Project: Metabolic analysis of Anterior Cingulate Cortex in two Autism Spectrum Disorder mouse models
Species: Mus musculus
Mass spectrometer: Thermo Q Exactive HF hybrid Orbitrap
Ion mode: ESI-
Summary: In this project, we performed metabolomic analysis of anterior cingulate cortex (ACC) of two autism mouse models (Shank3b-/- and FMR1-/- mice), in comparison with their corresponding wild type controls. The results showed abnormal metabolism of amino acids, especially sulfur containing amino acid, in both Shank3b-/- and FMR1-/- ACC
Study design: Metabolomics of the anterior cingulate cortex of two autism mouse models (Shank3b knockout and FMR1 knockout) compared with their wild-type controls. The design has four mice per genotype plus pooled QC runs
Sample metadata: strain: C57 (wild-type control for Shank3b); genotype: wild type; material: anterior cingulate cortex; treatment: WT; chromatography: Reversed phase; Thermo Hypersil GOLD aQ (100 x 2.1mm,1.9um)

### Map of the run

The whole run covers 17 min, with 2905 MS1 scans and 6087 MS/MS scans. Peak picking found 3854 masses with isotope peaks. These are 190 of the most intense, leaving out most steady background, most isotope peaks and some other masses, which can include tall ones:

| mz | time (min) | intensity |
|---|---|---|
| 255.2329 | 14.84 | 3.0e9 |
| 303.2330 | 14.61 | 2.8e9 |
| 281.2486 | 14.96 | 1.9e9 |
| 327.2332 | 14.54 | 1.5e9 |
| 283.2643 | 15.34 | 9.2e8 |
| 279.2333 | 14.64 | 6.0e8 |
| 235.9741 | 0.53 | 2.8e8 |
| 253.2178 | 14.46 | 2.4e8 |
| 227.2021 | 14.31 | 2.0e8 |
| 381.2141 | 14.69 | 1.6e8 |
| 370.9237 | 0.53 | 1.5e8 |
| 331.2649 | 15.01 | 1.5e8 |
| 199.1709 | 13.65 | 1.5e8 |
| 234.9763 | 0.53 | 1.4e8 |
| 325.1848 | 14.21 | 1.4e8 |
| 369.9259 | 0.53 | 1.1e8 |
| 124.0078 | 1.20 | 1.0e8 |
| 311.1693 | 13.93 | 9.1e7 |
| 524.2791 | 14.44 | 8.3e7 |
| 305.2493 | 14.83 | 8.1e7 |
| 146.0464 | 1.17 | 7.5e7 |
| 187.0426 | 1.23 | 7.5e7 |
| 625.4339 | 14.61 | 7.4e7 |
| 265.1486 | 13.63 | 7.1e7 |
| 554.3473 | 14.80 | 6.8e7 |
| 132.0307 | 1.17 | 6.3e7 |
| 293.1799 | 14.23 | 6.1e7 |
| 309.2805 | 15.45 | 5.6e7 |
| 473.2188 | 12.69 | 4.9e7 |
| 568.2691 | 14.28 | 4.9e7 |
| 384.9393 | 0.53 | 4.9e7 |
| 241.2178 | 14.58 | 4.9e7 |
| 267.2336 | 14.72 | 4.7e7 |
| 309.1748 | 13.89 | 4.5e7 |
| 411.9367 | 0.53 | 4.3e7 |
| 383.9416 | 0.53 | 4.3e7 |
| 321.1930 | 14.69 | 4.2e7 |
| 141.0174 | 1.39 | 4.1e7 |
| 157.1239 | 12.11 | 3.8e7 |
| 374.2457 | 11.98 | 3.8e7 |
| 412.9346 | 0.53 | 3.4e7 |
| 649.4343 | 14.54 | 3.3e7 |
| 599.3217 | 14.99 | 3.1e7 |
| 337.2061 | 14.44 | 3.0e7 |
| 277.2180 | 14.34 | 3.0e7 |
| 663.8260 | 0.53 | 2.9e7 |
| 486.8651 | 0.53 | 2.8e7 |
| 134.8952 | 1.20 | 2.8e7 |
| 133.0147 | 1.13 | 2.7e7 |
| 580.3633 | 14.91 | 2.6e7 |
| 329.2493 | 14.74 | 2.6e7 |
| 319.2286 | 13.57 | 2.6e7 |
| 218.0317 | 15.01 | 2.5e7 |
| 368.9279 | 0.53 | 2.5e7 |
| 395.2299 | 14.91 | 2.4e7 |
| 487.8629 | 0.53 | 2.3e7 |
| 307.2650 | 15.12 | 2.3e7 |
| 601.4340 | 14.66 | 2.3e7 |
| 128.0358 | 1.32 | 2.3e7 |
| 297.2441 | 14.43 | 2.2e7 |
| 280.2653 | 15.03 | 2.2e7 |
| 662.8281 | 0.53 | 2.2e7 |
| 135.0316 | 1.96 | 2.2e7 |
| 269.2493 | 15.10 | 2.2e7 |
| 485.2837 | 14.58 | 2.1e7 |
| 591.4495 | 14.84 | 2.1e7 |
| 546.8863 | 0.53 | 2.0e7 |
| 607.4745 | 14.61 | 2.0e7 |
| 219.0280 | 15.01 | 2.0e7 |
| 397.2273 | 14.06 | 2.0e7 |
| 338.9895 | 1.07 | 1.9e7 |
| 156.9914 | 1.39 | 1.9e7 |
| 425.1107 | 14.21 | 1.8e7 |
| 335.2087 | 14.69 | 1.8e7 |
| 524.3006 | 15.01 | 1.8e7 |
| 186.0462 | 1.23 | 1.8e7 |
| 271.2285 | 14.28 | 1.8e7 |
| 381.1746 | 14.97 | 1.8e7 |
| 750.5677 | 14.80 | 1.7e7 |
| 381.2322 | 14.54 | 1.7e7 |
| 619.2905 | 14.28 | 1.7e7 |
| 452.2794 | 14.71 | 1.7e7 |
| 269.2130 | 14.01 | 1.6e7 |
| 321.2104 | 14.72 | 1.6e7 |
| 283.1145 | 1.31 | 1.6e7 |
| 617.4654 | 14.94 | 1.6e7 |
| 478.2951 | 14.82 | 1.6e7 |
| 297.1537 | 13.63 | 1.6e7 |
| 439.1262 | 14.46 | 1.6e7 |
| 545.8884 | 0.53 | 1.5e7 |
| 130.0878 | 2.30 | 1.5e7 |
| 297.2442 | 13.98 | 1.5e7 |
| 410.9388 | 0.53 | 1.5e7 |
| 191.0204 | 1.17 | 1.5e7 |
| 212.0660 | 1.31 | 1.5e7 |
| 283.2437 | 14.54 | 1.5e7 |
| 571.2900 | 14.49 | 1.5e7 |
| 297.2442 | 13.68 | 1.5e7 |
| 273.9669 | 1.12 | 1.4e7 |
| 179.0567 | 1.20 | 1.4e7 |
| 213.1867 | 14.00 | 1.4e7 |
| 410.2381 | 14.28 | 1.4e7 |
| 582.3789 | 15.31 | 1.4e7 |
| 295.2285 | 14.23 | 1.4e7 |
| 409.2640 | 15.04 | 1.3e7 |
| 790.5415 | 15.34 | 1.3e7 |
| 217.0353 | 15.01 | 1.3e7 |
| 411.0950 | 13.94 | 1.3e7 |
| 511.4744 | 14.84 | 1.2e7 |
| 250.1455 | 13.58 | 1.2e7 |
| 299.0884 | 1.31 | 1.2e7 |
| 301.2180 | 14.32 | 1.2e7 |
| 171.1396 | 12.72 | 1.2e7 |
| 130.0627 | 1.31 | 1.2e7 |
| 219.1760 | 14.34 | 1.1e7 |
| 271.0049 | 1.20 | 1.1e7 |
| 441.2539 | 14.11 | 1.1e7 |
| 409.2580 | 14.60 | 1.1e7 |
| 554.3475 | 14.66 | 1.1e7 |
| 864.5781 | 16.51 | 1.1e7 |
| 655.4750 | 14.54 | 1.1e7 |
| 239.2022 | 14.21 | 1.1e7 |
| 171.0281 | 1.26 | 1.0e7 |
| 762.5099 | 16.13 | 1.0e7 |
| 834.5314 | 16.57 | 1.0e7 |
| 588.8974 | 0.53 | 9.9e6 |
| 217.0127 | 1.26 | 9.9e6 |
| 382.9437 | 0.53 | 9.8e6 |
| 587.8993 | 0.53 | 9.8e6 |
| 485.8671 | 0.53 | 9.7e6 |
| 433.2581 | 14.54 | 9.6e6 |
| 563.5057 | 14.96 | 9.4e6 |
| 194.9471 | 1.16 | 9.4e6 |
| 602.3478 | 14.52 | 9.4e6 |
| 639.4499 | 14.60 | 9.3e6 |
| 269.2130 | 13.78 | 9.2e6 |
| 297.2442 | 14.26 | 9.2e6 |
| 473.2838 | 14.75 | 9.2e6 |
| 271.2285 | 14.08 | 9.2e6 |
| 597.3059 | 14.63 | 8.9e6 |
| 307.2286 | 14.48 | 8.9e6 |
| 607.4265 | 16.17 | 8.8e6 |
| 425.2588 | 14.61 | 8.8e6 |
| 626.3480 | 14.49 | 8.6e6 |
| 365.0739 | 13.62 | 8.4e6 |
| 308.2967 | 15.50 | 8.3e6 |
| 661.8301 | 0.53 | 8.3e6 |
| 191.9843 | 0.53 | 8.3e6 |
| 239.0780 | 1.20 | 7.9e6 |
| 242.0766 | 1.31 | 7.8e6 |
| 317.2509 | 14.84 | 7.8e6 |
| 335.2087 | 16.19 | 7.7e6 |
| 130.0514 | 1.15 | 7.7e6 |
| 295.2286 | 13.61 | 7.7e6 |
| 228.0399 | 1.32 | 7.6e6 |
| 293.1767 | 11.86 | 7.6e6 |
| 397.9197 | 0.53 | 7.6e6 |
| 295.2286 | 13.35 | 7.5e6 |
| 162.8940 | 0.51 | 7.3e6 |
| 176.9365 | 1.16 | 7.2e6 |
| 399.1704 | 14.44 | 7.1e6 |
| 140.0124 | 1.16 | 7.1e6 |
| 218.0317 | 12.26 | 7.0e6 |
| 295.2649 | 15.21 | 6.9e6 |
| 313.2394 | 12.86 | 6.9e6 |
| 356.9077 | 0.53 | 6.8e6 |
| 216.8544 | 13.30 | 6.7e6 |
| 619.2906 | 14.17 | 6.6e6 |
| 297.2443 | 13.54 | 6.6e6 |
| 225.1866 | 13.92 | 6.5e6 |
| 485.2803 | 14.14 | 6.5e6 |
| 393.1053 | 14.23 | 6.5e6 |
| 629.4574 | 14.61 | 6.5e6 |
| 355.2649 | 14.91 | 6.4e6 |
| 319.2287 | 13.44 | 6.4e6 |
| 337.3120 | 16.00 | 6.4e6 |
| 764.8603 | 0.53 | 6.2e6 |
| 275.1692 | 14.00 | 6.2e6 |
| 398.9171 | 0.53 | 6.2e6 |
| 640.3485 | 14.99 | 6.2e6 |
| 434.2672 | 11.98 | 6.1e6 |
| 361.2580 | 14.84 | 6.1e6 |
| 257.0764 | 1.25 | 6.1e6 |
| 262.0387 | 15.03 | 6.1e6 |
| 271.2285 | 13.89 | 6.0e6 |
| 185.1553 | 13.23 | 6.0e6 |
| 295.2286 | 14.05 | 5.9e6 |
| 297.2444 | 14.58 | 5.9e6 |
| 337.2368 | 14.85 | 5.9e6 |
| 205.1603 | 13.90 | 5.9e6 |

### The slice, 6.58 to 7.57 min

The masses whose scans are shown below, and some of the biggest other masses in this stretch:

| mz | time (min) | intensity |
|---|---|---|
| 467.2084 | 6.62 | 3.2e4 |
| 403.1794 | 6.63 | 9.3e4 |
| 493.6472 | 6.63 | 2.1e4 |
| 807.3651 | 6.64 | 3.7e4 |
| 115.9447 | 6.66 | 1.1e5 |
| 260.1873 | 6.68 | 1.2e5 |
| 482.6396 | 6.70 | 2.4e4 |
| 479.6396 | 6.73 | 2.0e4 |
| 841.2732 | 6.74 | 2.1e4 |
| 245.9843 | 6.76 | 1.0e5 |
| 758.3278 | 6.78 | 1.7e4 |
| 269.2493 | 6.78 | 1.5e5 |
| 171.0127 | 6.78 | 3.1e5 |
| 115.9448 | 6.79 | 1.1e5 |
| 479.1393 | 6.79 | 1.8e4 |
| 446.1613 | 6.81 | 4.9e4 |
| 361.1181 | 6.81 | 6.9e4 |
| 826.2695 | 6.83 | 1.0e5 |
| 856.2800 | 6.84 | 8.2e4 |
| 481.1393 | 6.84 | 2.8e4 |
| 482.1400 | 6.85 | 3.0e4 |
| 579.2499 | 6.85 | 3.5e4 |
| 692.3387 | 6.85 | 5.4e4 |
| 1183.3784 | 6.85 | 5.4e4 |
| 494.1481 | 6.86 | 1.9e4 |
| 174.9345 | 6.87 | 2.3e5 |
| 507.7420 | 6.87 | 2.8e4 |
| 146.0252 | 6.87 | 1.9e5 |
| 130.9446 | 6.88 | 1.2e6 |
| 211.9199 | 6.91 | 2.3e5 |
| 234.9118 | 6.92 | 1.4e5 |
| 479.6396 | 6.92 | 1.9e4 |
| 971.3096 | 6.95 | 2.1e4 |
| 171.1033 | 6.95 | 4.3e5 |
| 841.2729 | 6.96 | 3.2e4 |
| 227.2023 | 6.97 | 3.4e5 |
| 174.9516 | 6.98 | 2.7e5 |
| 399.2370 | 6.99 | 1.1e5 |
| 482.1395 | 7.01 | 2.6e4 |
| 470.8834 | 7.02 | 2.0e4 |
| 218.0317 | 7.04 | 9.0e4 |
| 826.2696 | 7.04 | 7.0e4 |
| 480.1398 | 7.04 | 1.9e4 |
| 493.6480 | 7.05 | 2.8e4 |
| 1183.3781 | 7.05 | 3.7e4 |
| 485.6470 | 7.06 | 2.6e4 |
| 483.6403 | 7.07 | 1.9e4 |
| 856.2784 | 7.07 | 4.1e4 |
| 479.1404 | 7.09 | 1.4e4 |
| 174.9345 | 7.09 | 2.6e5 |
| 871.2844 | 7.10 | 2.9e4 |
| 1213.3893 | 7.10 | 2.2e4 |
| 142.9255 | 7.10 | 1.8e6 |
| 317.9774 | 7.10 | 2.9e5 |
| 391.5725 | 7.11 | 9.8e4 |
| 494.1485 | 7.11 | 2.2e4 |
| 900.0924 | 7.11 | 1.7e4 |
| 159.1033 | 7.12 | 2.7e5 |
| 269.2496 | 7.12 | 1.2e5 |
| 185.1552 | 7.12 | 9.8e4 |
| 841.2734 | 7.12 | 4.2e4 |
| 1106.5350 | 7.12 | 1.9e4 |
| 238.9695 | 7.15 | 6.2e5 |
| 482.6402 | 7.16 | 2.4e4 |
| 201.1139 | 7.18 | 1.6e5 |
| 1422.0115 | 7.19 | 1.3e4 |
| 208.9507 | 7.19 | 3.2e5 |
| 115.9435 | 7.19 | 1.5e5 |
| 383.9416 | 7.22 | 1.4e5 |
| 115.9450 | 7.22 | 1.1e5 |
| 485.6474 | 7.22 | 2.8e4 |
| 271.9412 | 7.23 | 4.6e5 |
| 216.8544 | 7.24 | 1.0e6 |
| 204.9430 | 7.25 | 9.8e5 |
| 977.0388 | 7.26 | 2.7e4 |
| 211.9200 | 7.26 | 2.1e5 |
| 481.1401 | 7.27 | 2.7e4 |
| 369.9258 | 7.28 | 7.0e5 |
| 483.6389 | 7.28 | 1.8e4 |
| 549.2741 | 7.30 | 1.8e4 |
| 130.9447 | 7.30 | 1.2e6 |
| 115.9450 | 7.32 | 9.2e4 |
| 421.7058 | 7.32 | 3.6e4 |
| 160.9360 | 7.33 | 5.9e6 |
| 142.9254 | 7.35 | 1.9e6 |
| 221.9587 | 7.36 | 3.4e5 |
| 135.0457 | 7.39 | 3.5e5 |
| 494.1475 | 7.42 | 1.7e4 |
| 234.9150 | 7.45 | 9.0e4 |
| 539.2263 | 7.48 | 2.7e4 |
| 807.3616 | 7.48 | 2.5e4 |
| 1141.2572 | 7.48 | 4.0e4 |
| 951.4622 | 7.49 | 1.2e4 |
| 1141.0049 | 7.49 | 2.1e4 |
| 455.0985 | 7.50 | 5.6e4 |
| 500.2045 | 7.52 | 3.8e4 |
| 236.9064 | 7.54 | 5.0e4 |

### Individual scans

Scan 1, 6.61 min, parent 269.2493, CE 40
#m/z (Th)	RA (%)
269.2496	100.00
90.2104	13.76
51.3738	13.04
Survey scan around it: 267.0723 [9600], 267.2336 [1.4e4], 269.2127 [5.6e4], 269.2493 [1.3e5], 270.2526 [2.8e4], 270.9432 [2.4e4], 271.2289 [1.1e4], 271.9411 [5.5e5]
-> Ion formula probably C17H33O2-. A better scan would help confirm this.

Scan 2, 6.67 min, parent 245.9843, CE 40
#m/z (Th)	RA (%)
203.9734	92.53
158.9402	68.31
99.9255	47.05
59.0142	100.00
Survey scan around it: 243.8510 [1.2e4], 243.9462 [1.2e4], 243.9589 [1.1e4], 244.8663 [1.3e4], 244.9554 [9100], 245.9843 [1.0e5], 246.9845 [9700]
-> Reads as inorganic or metal-containing ion.

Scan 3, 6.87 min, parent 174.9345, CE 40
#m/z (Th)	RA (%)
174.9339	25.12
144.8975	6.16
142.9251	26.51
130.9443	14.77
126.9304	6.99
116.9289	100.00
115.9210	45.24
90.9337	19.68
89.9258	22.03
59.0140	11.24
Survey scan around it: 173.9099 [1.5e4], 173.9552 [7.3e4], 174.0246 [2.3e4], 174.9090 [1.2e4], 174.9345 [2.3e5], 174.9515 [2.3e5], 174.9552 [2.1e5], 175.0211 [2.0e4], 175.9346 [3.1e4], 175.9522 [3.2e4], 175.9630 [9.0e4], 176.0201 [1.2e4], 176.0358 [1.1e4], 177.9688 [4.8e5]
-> Reads as inorganic or metal-containing ion. The spectrum may be mixed.

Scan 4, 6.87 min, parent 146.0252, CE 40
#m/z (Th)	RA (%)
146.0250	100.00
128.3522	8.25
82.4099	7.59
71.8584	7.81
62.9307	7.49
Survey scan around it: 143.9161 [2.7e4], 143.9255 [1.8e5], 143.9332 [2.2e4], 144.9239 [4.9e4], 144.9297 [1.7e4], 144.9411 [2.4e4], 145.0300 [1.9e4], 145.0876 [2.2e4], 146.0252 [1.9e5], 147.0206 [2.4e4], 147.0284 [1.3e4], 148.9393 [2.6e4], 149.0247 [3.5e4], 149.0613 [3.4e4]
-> Ion formula probably C8H4NO2-. A better scan would help confirm this.

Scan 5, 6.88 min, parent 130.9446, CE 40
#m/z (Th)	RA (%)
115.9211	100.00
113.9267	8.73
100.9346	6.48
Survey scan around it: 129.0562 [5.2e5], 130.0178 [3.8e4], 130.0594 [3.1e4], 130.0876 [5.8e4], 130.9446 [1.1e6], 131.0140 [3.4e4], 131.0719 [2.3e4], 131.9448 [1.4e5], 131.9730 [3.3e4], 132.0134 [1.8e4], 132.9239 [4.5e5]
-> Reads as inorganic or metal-containing ion.

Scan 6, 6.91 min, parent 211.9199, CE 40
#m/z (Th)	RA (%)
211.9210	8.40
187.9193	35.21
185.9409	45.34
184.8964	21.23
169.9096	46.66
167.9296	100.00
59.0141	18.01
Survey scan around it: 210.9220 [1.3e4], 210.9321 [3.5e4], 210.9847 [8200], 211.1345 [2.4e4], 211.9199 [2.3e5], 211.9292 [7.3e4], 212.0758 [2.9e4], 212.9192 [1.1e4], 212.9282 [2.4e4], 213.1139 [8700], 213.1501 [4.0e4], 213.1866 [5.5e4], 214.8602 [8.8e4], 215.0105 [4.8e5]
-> Reads as inorganic or metal-containing ion.

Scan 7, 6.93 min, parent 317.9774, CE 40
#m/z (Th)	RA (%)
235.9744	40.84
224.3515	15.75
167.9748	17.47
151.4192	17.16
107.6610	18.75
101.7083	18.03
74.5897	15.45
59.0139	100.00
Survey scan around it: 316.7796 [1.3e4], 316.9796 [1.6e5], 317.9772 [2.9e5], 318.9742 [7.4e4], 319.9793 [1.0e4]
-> Likely salt cluster ion: C6H11NO8PNaK-. A better scan would help confirm this.

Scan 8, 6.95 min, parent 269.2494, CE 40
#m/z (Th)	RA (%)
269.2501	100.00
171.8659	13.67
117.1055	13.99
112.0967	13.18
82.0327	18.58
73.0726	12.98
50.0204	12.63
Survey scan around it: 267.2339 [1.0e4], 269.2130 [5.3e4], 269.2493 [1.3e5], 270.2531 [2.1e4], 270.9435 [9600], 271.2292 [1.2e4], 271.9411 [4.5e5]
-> Ion formula probably C17H33O2-.

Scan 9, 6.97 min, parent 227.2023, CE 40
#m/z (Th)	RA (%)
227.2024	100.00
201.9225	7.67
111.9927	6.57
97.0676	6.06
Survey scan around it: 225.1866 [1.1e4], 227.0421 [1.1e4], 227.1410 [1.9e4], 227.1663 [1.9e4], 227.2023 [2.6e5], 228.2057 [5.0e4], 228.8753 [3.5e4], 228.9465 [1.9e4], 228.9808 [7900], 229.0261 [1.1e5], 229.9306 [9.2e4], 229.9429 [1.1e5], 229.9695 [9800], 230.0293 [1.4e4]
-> C14H27O2-; most likely C14H28O2 as [M-H]-. No structure assigned.

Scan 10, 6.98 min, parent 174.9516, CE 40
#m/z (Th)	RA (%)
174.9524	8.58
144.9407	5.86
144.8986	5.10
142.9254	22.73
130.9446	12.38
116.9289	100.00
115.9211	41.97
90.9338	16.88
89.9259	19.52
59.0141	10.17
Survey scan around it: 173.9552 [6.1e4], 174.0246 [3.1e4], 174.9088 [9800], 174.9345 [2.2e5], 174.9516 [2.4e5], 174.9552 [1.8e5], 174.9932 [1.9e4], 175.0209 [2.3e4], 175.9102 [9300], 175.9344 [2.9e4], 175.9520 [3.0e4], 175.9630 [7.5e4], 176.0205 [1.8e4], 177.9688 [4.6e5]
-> Reads as inorganic or metal-containing ion. The spectrum may be mixed.

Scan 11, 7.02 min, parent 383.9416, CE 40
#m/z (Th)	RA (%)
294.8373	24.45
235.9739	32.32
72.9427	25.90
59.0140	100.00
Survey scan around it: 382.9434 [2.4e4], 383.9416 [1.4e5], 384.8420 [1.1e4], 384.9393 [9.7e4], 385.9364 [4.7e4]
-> Reads as inorganic or metal-containing ion.

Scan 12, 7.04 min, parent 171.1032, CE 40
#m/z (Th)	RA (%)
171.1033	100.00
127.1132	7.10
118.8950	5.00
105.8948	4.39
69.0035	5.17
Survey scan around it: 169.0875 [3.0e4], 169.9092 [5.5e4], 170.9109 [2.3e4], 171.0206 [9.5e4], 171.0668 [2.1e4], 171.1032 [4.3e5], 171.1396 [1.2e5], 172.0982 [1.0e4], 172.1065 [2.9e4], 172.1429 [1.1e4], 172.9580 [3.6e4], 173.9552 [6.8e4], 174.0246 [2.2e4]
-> The ion is C9H15O3-.

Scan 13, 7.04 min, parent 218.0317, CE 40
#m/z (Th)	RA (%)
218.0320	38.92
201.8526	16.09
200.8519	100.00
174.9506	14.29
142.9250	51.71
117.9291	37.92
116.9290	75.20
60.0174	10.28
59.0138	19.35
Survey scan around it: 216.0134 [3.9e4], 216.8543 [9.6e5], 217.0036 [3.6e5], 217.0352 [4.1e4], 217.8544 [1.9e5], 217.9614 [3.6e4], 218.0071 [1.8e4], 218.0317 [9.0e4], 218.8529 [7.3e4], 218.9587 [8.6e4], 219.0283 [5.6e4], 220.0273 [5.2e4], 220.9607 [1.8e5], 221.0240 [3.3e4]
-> Reads as inorganic or metal-containing ion. The spectrum may be mixed.

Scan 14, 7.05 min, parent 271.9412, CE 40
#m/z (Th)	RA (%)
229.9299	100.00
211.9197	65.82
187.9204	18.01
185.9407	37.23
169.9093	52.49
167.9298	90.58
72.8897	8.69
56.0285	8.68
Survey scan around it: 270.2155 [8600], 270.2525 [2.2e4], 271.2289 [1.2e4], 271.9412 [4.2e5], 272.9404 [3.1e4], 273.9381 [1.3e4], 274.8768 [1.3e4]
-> Reads as inorganic or metal-containing ion.

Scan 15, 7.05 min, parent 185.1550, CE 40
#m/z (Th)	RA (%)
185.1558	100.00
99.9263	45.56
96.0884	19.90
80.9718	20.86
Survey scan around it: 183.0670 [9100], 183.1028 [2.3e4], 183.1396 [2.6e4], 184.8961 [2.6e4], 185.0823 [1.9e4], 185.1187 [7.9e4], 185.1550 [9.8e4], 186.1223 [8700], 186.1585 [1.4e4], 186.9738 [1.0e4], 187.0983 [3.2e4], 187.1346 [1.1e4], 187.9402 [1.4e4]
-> Ion formula probably C11H21O2-. A better scan would help confirm this. The spectrum may be mixed.

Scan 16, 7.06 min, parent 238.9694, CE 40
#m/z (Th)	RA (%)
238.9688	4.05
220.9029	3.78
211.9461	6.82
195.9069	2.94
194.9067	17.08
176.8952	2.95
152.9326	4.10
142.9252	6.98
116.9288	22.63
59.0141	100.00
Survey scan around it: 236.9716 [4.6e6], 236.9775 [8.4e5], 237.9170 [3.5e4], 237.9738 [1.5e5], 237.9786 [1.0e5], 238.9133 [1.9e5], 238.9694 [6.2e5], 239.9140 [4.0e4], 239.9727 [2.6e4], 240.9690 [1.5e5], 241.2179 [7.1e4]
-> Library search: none. Tentative formulas, best first: C6H7O6S2-, score 0.38.

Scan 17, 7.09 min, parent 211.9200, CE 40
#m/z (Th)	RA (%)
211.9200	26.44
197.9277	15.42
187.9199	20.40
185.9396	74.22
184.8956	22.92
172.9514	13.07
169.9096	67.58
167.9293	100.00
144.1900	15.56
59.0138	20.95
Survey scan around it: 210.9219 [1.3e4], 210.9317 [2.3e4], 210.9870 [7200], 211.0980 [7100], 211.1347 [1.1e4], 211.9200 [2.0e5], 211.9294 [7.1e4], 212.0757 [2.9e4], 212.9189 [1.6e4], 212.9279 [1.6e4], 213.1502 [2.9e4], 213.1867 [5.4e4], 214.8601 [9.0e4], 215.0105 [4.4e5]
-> Reads as inorganic or metal-containing ion.

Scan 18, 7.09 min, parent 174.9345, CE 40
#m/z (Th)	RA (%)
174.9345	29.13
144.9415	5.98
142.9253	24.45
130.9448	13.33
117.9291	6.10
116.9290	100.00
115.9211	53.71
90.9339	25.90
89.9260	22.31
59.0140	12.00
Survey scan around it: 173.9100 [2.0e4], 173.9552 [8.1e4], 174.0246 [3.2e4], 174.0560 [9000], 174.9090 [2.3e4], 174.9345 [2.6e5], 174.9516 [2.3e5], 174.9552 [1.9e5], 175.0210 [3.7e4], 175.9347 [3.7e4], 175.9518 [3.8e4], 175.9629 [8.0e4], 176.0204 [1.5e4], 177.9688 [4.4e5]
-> Reads as inorganic or metal-containing ion. The spectrum may be mixed.

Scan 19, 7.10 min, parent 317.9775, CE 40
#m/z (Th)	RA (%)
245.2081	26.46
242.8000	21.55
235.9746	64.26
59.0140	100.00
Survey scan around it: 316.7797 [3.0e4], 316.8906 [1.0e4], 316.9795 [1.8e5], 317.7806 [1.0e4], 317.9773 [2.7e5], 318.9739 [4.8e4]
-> Likely salt cluster ion: C6H11NO8PNaK-. A better scan would help confirm this.

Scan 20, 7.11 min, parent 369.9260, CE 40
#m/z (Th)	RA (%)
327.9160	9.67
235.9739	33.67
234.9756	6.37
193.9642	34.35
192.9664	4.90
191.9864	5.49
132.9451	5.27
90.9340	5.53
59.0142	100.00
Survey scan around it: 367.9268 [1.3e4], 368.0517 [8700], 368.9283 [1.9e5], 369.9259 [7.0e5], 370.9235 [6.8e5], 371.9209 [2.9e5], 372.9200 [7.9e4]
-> Reads as inorganic or metal-containing ion.

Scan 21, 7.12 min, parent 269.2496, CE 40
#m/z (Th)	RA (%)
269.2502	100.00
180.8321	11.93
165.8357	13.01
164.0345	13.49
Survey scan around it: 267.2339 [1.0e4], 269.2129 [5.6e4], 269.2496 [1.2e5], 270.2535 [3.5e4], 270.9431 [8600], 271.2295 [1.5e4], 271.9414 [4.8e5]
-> Ion formula probably C17H33O2-.

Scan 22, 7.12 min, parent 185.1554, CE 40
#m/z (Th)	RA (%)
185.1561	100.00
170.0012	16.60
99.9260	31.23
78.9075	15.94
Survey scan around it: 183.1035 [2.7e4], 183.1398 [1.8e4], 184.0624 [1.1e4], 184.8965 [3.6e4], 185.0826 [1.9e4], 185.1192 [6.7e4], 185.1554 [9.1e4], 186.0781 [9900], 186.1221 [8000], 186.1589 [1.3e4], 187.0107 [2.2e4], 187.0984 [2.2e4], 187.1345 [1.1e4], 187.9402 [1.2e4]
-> Ion formula probably C11H21O2-. The spectrum may be mixed.

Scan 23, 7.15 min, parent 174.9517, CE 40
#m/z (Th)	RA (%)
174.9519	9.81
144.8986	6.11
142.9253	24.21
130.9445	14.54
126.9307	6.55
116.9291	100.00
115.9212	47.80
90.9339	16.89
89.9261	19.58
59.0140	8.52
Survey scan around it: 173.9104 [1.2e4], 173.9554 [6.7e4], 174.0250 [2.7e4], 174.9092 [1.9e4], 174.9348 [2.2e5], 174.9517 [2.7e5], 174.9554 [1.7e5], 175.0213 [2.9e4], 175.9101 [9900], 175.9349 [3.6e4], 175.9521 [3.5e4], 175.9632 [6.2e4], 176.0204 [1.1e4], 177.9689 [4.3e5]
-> Reads as inorganic or metal-containing ion. The spectrum may be mixed.

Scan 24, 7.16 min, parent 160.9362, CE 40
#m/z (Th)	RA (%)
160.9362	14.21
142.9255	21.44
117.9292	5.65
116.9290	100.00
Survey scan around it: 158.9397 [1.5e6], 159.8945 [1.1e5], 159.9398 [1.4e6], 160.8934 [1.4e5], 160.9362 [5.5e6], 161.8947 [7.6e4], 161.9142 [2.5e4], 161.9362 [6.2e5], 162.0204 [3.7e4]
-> Reads as inorganic or metal-containing ion.

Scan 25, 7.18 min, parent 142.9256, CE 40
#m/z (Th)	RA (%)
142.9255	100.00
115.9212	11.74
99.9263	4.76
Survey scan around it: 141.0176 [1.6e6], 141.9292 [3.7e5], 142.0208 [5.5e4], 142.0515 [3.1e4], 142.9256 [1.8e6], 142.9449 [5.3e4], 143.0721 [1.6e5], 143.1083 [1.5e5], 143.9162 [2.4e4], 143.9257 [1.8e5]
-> Ion formula probably C3BrN2-.

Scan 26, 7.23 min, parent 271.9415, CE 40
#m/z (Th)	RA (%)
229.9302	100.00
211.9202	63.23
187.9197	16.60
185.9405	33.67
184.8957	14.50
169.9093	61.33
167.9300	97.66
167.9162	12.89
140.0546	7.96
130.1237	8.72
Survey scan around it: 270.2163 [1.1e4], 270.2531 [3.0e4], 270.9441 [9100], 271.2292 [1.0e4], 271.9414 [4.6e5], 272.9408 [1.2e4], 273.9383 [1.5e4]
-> Reads as inorganic or metal-containing ion.

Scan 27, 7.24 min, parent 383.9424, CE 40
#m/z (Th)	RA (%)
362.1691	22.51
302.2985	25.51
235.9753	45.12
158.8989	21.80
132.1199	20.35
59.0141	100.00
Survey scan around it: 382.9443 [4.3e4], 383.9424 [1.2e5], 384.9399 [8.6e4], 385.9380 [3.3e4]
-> Reads as inorganic or metal-containing ion. A better scan would help confirm this.

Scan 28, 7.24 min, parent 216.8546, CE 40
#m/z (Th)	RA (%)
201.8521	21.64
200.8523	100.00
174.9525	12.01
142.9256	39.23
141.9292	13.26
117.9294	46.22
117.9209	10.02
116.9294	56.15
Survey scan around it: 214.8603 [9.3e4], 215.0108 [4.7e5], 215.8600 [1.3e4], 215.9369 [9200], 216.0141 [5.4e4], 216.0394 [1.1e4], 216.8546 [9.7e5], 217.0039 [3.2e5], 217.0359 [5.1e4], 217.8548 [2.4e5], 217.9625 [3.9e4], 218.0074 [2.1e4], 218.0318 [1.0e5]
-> Reads as inorganic or metal-containing ion.

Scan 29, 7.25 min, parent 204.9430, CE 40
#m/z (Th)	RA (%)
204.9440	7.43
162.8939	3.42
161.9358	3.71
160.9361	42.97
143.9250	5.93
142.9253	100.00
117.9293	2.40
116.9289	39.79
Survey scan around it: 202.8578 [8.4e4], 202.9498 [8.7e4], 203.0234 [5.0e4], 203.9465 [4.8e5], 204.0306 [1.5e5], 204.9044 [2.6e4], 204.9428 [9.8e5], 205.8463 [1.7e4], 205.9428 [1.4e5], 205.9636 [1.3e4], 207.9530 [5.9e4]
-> Reads as inorganic or metal-containing ion.

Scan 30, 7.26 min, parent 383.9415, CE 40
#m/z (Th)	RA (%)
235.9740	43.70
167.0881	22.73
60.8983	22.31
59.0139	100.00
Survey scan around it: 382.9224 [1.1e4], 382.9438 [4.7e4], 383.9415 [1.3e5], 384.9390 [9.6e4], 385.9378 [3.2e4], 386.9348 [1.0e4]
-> Reads as inorganic or metal-containing ion. A better scan would help confirm this.

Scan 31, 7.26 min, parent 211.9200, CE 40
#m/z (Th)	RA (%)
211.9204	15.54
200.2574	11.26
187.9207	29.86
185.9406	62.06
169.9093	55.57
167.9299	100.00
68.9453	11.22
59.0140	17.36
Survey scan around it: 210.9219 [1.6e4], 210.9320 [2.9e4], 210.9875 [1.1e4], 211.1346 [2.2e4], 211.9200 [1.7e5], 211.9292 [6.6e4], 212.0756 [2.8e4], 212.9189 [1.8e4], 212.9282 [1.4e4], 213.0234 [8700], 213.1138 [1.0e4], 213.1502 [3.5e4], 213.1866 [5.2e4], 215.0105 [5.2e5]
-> Reads as inorganic or metal-containing ion.

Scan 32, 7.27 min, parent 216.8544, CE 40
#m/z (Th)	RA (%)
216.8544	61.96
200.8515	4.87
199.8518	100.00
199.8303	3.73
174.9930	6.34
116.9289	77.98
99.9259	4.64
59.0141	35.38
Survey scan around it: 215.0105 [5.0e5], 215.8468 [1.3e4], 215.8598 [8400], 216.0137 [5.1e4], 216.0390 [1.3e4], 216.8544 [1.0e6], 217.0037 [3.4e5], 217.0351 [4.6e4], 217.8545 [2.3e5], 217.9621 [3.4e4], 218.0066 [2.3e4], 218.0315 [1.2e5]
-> Reads as inorganic or metal-containing ion.

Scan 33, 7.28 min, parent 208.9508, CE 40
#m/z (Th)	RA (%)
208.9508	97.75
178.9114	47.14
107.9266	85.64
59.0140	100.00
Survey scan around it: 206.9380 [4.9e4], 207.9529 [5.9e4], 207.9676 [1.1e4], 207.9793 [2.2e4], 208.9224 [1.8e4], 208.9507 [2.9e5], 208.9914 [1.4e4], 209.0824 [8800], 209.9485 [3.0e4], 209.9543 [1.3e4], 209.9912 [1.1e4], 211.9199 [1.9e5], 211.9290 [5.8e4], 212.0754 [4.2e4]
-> Reads as inorganic or metal-containing ion.

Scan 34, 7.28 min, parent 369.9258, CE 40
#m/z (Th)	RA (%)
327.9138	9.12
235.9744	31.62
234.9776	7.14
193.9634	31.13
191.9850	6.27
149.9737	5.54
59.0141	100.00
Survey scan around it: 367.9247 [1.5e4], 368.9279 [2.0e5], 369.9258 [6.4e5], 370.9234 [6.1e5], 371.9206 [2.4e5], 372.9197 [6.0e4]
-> Reads as inorganic or metal-containing ion.

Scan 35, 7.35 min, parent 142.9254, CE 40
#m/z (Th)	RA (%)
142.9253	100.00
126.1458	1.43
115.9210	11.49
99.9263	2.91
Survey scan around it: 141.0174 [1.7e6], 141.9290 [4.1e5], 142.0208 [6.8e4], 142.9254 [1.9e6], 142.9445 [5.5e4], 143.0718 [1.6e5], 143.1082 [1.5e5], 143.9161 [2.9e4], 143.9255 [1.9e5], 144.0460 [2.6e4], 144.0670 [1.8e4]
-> Ion formula probably C3BrN2-. A better scan would help confirm this.

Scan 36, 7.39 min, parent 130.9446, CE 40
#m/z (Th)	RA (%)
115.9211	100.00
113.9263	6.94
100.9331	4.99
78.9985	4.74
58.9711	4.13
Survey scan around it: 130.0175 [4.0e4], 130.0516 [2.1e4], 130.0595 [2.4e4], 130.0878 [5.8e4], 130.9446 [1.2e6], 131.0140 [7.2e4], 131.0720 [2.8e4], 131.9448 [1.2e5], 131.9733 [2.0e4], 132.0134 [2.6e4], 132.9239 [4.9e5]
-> Reads as inorganic or metal-containing ion.

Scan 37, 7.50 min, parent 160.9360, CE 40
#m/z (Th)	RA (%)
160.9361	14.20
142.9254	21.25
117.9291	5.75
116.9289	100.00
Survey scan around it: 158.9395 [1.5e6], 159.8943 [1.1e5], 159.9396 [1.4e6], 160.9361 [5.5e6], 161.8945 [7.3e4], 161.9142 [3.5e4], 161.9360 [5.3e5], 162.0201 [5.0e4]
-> Reads as inorganic or metal-containing ion.

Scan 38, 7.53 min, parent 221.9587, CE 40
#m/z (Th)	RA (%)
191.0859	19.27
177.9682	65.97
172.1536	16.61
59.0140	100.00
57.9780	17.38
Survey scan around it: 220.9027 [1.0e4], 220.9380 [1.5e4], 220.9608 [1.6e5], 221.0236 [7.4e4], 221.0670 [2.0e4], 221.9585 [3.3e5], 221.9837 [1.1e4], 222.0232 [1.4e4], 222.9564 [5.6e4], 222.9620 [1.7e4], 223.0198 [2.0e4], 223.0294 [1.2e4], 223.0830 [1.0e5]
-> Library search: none. No formula scored well. Mass differences fit CO2 to 177.9682.

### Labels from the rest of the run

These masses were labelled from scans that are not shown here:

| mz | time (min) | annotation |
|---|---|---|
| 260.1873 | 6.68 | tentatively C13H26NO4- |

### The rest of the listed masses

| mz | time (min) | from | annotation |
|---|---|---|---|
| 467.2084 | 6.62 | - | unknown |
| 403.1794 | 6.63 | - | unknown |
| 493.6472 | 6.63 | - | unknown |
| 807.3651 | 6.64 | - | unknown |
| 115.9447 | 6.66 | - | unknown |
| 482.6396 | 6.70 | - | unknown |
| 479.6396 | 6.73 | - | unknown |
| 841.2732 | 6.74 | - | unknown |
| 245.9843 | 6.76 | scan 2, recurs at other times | probably an inorganic or metal-containing ion (perhaps background, or a peak's tail) |
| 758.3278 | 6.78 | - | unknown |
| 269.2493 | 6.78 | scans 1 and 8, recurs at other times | tentatively C17H33O2- (perhaps background, or a peak's tail) |
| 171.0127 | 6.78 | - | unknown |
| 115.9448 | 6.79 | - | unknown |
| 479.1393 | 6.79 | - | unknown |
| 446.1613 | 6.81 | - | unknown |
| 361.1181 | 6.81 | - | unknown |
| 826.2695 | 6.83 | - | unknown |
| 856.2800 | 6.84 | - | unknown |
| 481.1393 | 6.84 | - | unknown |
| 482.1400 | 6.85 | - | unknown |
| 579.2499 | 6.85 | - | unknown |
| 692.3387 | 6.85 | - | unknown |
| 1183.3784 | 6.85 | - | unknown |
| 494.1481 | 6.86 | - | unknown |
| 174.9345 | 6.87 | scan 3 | probably an inorganic or metal-containing ion |
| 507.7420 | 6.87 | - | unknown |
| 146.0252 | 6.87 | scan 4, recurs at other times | tentatively C8H4NO2- (perhaps background, or a peak's tail) |
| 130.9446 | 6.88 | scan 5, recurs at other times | probably an inorganic or metal-containing ion (perhaps background, or a peak's tail) |
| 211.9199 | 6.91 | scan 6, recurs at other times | probably an inorganic or metal-containing ion (perhaps background, or a peak's tail) |
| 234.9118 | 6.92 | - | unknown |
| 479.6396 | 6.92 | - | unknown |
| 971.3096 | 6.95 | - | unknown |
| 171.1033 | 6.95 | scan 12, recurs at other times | probably C9H15O3- (perhaps background, or a peak's tail) |
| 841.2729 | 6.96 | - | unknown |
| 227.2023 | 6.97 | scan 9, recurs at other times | probably C14H28O2 [M-H]- (perhaps background, or a peak's tail) |
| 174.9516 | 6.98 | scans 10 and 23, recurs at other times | probably an inorganic or metal-containing ion (perhaps background, or a peak's tail) |
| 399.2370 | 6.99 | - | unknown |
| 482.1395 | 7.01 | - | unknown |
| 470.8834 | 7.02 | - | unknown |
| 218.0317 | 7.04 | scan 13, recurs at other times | probably an inorganic or metal-containing ion (perhaps background, or a peak's tail) |
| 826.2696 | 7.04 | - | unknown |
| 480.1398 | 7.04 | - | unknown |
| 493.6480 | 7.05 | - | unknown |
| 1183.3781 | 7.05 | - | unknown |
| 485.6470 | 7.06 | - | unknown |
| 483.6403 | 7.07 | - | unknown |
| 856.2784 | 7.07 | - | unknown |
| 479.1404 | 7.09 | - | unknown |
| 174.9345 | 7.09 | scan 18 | probably an inorganic or metal-containing ion |
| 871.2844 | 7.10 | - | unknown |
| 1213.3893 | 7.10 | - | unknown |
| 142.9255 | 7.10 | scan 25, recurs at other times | tentatively C3BrN2- (perhaps background, or a peak's tail) |
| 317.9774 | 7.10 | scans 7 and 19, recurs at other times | probably a salt cluster ion (perhaps background, or a peak's tail) |
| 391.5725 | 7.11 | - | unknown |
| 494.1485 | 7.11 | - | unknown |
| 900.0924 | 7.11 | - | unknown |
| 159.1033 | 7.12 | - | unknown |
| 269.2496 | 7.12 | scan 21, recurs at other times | tentatively C17H33O2- (perhaps background, or a peak's tail) |
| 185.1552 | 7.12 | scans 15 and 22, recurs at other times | tentatively C11H21O2- (the spectrum may be mixed) (perhaps background, or a peak's tail) |
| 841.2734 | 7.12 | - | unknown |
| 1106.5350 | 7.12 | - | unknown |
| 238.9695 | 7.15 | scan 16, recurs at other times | unknown (perhaps background, or a peak's tail) |
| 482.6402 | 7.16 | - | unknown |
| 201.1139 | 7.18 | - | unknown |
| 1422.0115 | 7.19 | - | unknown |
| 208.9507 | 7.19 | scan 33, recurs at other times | probably an inorganic or metal-containing ion (perhaps background, or a peak's tail) |
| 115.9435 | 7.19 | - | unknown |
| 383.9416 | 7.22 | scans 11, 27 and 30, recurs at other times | probably an inorganic or metal-containing ion (perhaps background, or a peak's tail) |
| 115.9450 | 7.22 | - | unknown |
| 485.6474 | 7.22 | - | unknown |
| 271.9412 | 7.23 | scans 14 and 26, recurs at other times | probably an inorganic or metal-containing ion (perhaps background, or a peak's tail) |
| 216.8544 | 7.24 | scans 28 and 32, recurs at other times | probably an inorganic or metal-containing ion (perhaps background, or a peak's tail) |
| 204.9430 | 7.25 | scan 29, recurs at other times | probably an inorganic or metal-containing ion (perhaps background, or a peak's tail) |
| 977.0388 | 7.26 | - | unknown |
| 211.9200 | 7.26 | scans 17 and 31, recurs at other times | probably an inorganic or metal-containing ion (perhaps background, or a peak's tail) |
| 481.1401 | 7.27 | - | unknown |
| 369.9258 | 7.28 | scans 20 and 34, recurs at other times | probably an inorganic or metal-containing ion (perhaps background, or a peak's tail) |
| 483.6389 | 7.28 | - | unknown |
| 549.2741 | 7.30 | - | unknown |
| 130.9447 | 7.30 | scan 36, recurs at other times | probably an inorganic or metal-containing ion (perhaps background, or a peak's tail) |
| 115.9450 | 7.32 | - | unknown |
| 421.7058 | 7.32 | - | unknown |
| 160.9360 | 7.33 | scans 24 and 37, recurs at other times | probably an inorganic or metal-containing ion (perhaps background, or a peak's tail) |
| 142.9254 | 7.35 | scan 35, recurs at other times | tentatively C3BrN2- (perhaps background, or a peak's tail) |
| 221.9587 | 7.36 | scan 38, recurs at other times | unknown (perhaps background, or a peak's tail) |
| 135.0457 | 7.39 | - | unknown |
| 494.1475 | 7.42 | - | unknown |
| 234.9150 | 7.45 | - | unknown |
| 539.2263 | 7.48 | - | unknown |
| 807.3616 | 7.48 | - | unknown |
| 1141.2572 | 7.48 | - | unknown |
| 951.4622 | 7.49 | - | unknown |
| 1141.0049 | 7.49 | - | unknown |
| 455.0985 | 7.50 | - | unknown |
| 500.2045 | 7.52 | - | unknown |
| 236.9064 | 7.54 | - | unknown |